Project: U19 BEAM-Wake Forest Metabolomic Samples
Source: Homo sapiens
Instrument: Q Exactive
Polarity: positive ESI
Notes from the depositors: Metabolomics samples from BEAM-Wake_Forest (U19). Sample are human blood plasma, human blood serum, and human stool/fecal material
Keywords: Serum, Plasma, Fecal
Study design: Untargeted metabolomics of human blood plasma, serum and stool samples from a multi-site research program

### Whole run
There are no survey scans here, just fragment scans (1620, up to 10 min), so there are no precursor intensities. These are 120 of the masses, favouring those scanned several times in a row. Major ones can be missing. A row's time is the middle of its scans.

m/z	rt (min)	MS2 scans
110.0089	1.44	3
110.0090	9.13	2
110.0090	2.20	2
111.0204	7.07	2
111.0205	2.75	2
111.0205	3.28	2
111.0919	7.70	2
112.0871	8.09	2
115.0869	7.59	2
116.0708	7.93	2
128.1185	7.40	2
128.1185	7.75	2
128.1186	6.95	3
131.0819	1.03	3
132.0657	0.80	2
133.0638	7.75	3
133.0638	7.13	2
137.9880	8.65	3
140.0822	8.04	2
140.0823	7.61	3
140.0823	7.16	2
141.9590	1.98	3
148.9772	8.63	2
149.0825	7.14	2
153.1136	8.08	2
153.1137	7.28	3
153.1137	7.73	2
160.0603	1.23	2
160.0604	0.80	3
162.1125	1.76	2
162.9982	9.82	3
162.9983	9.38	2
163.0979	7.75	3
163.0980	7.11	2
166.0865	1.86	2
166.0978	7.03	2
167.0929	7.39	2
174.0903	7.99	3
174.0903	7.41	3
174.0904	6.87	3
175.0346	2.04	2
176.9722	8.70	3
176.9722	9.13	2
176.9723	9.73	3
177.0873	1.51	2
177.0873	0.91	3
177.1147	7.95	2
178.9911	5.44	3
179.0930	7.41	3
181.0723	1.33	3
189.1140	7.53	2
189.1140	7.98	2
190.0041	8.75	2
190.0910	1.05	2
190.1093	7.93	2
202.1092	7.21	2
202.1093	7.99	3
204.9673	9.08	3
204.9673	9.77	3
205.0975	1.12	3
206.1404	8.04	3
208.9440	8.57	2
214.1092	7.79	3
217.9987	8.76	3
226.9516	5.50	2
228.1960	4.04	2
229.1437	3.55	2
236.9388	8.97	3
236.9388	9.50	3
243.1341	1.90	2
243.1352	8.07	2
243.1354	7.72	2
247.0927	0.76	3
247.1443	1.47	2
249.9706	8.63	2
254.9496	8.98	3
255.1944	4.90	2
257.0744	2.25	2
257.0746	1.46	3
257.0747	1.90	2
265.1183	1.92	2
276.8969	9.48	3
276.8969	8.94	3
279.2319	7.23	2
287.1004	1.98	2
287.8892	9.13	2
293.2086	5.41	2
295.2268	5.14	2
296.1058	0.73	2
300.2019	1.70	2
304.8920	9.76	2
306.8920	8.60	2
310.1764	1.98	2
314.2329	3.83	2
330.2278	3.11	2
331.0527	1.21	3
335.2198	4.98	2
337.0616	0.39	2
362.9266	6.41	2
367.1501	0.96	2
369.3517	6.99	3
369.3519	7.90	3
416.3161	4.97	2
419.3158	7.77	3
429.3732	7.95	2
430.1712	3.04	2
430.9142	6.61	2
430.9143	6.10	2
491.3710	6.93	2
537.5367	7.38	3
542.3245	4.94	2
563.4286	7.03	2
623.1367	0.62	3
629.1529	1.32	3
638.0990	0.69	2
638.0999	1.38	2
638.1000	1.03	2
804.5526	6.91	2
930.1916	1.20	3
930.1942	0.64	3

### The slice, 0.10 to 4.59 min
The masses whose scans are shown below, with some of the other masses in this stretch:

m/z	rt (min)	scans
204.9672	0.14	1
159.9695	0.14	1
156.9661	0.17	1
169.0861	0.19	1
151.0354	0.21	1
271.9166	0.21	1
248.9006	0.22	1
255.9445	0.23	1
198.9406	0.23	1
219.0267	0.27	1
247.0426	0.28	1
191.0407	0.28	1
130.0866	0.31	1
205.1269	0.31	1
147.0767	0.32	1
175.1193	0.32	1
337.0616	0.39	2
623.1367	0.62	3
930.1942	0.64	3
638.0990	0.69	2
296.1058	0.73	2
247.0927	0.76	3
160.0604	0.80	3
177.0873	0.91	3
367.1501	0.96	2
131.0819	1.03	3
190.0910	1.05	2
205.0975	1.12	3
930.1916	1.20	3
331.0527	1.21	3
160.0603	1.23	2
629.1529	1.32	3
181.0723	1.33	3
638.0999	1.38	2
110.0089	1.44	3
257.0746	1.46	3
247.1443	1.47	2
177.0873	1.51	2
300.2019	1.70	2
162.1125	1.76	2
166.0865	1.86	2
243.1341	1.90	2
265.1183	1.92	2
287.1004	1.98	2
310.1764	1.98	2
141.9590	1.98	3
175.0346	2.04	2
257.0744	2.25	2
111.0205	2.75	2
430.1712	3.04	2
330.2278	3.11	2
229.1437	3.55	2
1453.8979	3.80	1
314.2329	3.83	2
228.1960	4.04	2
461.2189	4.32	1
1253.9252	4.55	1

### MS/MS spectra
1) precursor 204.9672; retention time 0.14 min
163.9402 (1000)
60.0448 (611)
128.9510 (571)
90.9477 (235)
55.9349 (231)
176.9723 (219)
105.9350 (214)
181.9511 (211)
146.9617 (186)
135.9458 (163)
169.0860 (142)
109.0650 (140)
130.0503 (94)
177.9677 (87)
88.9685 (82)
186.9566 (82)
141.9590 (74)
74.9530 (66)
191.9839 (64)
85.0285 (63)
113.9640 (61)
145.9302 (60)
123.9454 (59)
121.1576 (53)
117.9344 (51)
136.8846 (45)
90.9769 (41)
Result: Reads as inorganic or metal-containing ion.

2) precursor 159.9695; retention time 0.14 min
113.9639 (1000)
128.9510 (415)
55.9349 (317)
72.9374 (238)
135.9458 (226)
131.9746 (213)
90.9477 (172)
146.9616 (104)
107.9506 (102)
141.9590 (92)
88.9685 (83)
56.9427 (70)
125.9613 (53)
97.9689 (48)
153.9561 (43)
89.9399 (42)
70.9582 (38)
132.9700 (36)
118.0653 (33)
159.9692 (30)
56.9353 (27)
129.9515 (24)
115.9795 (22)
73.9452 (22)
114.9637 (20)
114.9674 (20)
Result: Reads as inorganic or metal-containing ion.

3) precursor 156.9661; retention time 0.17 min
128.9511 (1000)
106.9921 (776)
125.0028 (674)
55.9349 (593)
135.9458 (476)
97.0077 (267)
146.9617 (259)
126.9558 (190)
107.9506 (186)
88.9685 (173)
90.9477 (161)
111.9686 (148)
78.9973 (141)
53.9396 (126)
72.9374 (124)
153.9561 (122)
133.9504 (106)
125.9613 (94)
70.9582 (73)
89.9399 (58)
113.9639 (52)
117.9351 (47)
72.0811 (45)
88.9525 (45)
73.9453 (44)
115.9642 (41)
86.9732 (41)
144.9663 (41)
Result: Reads as inorganic or metal-containing ion.

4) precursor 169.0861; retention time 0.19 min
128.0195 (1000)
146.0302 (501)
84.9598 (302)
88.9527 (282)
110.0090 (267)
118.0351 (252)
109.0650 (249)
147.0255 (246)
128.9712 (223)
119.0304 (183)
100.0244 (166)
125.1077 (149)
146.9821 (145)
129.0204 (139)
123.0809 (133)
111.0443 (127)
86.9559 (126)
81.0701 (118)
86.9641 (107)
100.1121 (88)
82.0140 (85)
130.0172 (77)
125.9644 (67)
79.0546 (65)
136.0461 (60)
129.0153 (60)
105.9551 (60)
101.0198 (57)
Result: Ion formula C9H13O3+; adduct and structure open. This scan alone may not settle the call. Much of the strong signal is not assigned to this ion.

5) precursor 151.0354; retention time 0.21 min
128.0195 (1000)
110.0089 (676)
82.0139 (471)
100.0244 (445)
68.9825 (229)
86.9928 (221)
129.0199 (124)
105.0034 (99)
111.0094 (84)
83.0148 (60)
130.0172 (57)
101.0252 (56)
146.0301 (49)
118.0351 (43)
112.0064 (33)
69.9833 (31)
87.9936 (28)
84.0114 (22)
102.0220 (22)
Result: Probably not a sample metabolite as such: magnesium adduct ion, MgC5H7N2O2+.

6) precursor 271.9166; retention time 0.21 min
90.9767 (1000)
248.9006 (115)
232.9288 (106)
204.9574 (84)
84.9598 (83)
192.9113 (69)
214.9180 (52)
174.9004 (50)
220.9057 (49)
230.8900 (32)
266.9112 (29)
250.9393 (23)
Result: Reads as inorganic or metal-containing ion.

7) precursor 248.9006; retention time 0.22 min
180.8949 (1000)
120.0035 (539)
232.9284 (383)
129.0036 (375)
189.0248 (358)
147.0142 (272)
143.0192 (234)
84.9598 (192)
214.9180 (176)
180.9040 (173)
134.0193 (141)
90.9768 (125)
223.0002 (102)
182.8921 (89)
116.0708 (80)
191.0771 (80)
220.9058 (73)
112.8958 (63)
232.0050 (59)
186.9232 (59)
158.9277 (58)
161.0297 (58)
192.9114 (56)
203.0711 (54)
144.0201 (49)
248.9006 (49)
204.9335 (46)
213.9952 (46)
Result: Reads as inorganic or metal-containing ion. This scan alone may not settle the call.

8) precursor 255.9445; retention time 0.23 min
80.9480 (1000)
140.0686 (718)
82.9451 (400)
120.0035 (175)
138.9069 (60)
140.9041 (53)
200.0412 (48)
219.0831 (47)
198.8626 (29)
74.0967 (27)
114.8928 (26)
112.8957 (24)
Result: Reads as inorganic or metal-containing ion.

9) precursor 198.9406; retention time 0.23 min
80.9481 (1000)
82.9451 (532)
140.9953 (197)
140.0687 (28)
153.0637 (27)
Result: Reads as inorganic or metal-containing ion.

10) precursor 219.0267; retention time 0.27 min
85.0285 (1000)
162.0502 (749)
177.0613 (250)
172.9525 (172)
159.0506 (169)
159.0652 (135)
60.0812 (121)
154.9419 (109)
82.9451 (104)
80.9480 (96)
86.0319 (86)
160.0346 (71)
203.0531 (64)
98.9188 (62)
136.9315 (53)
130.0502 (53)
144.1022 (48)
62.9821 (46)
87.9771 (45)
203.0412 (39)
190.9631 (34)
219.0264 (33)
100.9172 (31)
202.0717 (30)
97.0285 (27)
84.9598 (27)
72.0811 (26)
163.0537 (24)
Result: Tentative composition C6H12KO6+. This scan alone may not settle the call. Much of the strong signal is not assigned to this ion.

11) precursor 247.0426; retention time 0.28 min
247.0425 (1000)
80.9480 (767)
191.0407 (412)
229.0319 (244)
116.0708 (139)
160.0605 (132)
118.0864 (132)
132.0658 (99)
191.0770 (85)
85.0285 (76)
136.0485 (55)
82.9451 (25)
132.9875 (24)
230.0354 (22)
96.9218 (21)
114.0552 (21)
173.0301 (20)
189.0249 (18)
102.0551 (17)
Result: Tentative composition C7H12NaO8+. This spectrum alone may not be enough to confirm it. Much of the strong signal is not assigned to this ion.

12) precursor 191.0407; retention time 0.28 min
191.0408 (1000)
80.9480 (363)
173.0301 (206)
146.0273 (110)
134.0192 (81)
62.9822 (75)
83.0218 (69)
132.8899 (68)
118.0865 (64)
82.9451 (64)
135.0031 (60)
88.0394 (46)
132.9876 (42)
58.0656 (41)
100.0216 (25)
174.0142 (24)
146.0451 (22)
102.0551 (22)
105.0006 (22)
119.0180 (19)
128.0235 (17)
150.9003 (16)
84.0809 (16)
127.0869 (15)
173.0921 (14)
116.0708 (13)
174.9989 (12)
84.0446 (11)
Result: Mass differences fit H2O to 173.0301.

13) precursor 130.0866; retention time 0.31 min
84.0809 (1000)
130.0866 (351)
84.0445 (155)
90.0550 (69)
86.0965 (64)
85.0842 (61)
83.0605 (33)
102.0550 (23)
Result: [M+H]+ of C6H11NO2; best candidate, uncertain: Pipecolic acid, O=C(O)C1CCCCN1. Likely class: Carboxylic acids and derivatives.
Annotated peaks:
- 84.0445 C4H6NO+ (loss of C2H6O)
- 84.0809 C5H10N+ (loss of CH2O2)
- 86.0965 C5H12N+ (loss of CO2)
- 90.0550 C3H8NO2+ (loss of C3H4)
- 130.0866 C6H12NO2+ (precursor)
Ranked candidates for C6H11NO2 [M+H]+:
- Pipecolic acid, O=C(O)C1CCCCN1: 0.68
- not listed: 0.32

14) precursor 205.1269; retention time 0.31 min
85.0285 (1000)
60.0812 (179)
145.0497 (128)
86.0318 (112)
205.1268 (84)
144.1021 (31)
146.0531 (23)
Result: Ion formula C9H18NO4+; adduct and structure open. Likely class: Carboxylic acids and derivatives. What was isolated is the M+1 isotope of that ion.

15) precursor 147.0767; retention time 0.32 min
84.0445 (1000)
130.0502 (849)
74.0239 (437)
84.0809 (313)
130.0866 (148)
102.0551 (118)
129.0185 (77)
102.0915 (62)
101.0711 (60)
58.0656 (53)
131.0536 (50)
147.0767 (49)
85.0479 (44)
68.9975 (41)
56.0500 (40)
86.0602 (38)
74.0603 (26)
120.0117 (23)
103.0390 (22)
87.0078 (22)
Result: [M+H]+ of C5H10N2O3, probably Glutamine, NC(=O)CCC(N)C(=O)O.
Annotated peaks:
- 56.0500 C3H6N+ (loss of C2H5NO3)
- 58.0656 C3H8N+ (loss of C2H3NO3)
- 68.9975 C3HO2+
- 74.0239 C2H4NO2+ (loss of C3H7NO)
- 84.0445 C4H6NO+ (loss of CH5NO2)
- 101.0711 C4H9N2O+ (loss of CH2O2)
- 102.0551 C4H8NO2+ (loss of CH3NO)
- 130.0502 C5H8NO3+ (loss of NH3)
- 147.0767 C5H11N2O3+ (precursor)
Ranked candidates for C5H10N2O3 [M+H]+:
- Glutamine, NC(=O)CCC(N)C(=O)O: 0.88
- not listed: 0.12

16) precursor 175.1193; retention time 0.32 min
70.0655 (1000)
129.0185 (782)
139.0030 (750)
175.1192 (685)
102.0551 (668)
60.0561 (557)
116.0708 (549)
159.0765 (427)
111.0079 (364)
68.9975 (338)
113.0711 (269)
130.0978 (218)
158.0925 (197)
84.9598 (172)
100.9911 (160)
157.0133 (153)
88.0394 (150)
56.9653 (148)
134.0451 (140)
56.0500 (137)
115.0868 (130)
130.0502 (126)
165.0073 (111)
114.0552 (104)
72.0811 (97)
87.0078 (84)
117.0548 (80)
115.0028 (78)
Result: [M+H]+ of C6H14N4O2; best candidate, uncertain: Arginine, NC(N)=NCCCC(N)C(=O)O.
Annotated peaks:
- 56.0500 C3H6N+
- 68.9975 C3HO2+
- 70.0655 C4H8N+
- 72.0811 C4H10N+
- 88.0394 C3H6NO2+ (loss of C3H9N3)
- 102.0551 C4H8NO2+ (loss of C2H7N3)
- 113.0711 C5H9N2O+ (loss of CH6N2O)
- 114.0552 C5H8NO2+ (loss of CH7N3)
- 115.0868 C5H11N2O+ (loss of CH4N2O)
- 116.0708 C5H10NO2+ (loss of CH5N3)
- 130.0978 C5H12N3O+ (loss of CH3NO)
- 158.0925 C6H12N3O2+ (loss of NH3)
- 175.1192 C6H15N4O2+ (precursor)
Ranked candidates for C6H14N4O2 [M+H]+:
- Arginine, NC(N)=NCCCC(N)C(=O)O: 0.56
- not listed: 0.44

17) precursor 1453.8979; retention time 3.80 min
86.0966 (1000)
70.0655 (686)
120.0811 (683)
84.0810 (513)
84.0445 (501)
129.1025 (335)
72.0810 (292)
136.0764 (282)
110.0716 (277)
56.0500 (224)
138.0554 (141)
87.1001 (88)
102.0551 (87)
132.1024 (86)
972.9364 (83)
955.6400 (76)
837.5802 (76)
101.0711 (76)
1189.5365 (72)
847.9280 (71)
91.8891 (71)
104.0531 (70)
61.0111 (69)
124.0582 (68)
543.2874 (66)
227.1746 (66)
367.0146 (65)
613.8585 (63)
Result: By mass alone: 138.0554 C7H8NO2+, 136.0764 C8H10NO+, 132.1024 C6H14NO2+, 129.1025 C6H13N2O+, 120.0811 C8H10N+, 110.0716 C5H8N3+, 102.0551 C4H8NO2+, 101.0711 C4H9N2O+, 86.0966 C5H12N+, 84.0810 C5H10N+, 84.0445 C4H6NO+, 72.0810 C4H10N+, 70.0655 C4H8N+, 56.0500 C3H6N+. Possible markers: 136.0764 (tyrosine immonium), 120.0811 (phenylalanine immonium), 110.0716 (histidine immonium).

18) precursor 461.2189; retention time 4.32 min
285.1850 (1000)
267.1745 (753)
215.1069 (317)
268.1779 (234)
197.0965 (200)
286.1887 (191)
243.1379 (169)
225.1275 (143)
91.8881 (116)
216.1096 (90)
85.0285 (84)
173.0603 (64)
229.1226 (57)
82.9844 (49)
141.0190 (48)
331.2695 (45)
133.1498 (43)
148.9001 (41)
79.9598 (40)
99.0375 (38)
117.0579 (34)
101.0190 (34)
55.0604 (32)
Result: Ion C25H33O8+, likely [M+H]+ of C25H32O8; structure open.
Annotated peaks:
- 85.0285 C4H5O2+
- 141.0190 C6H5O4+
- 173.0603 C11H9O2+
- 197.0965 C14H13O+
- 215.1069 C14H15O2+
- 225.1275 C16H17O+
- 229.1226 C15H17O2+
- 243.1379 C16H19O2+
- 267.1745 C19H23O+
- 285.1850 C19H25O2+

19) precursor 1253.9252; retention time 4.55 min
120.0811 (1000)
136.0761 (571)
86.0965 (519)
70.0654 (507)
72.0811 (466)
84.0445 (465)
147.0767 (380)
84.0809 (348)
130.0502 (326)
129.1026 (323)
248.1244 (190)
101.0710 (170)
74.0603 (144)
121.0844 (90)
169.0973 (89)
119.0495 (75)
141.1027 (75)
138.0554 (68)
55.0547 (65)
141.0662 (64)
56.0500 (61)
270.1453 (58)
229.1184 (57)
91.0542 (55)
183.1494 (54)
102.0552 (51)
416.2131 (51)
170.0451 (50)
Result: By mass alone: 170.0451 C7H8NO4+, 169.0973 C8H13N2O2+, 147.0767 C5H11N2O3+, 141.1027 C7H13N2O+, 141.0662 C6H9N2O2+, 138.0554 C7H8NO2+, 136.0761 C8H10NO+, 130.0502 C5H8NO3+, 129.1026 C6H13N2O+, 120.0811 C8H10N+, 102.0552 C4H8NO2+, 101.0710 C4H9N2O+, 91.0542 C7H7+, 86.0965 C5H12N+, 84.0809 C5H10N+, 84.0445 C4H6NO+, 74.0603 C3H8NO+, 72.0811 C4H10N+, 70.0654 C4H8N+, 56.0500 C3H6N+, 55.0547 C4H7+. Possible markers: 136.0761 (tyrosine immonium), 120.0811 (phenylalanine immonium), 86.0965 (leucine or isoleucine immonium).

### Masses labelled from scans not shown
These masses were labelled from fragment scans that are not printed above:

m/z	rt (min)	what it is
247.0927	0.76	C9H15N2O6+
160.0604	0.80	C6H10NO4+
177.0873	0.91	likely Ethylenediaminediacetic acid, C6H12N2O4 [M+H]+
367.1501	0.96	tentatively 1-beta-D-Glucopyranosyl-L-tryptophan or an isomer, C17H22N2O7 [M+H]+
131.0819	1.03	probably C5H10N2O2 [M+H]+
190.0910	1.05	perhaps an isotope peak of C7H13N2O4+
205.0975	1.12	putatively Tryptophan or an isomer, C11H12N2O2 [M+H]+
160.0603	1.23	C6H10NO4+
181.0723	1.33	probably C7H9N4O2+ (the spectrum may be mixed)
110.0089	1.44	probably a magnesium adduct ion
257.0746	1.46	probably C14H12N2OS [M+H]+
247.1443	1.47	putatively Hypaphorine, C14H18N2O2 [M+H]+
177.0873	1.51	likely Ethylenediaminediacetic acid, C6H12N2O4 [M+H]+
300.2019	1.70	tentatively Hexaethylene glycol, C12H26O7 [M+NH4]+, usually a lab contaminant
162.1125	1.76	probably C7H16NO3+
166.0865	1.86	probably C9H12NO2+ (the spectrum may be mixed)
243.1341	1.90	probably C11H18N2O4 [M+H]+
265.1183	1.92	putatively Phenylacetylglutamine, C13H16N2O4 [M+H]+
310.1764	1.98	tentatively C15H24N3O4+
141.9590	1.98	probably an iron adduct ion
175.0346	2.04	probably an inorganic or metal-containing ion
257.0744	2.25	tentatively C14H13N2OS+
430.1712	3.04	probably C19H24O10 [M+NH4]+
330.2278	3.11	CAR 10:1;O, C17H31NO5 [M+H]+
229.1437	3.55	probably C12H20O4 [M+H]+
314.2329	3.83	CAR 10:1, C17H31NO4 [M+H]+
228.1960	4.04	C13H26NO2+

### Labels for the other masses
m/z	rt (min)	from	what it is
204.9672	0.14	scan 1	probably an inorganic or metal-containing ion
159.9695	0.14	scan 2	probably an inorganic or metal-containing ion
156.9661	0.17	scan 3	probably an inorganic or metal-containing ion
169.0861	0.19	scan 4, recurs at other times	probably C9H13O3+ (the spectrum may be mixed) (perhaps background, or a peak's tail)
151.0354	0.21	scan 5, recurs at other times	probably a magnesium adduct ion (perhaps background, or a peak's tail)
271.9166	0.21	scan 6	probably an inorganic or metal-containing ion
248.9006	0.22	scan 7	probably an inorganic or metal-containing ion
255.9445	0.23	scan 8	probably an inorganic or metal-containing ion
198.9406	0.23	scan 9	probably an inorganic or metal-containing ion
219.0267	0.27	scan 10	tentatively C6H12KO6+ (the spectrum may be mixed)
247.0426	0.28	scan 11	tentatively C7H12NaO8+ (the spectrum may be mixed)
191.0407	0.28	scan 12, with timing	probably [M+2Na-H]+ of the molecule that gives 147.0767 (likely Glutamine)
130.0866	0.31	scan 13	tentatively Pipecolic acid, C6H11NO2 [M+H]+
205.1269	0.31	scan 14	perhaps an isotope peak of C9H18NO4+
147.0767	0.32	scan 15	likely Glutamine, C5H10N2O3 [M+H]+
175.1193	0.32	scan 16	tentatively Arginine, C6H14N4O2 [M+H]+
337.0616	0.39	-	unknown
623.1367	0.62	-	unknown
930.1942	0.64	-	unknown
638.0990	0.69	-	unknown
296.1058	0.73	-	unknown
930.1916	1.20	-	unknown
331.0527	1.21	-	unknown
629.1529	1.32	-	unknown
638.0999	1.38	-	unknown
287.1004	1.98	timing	probably [M+Na]+ of the molecule that gives 265.1183 (putatively Phenylacetylglutamine)
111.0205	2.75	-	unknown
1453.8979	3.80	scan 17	unknown
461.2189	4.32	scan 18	probably C25H32O8 [M+H]+
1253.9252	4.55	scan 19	unknown

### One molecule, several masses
- At 0.32 min, 2 masses probably come from one molecule, likely Glutamine (C5H10N2O3): 147.0767 [M+H]+ and 191.0407 [M+2Na-H]+.
- At 1.92 min, 2 masses probably come from one molecule, putatively Phenylacetylglutamine (C13H16N2O4): 265.1183 [M+H]+ and 287.1004 [M+Na]+.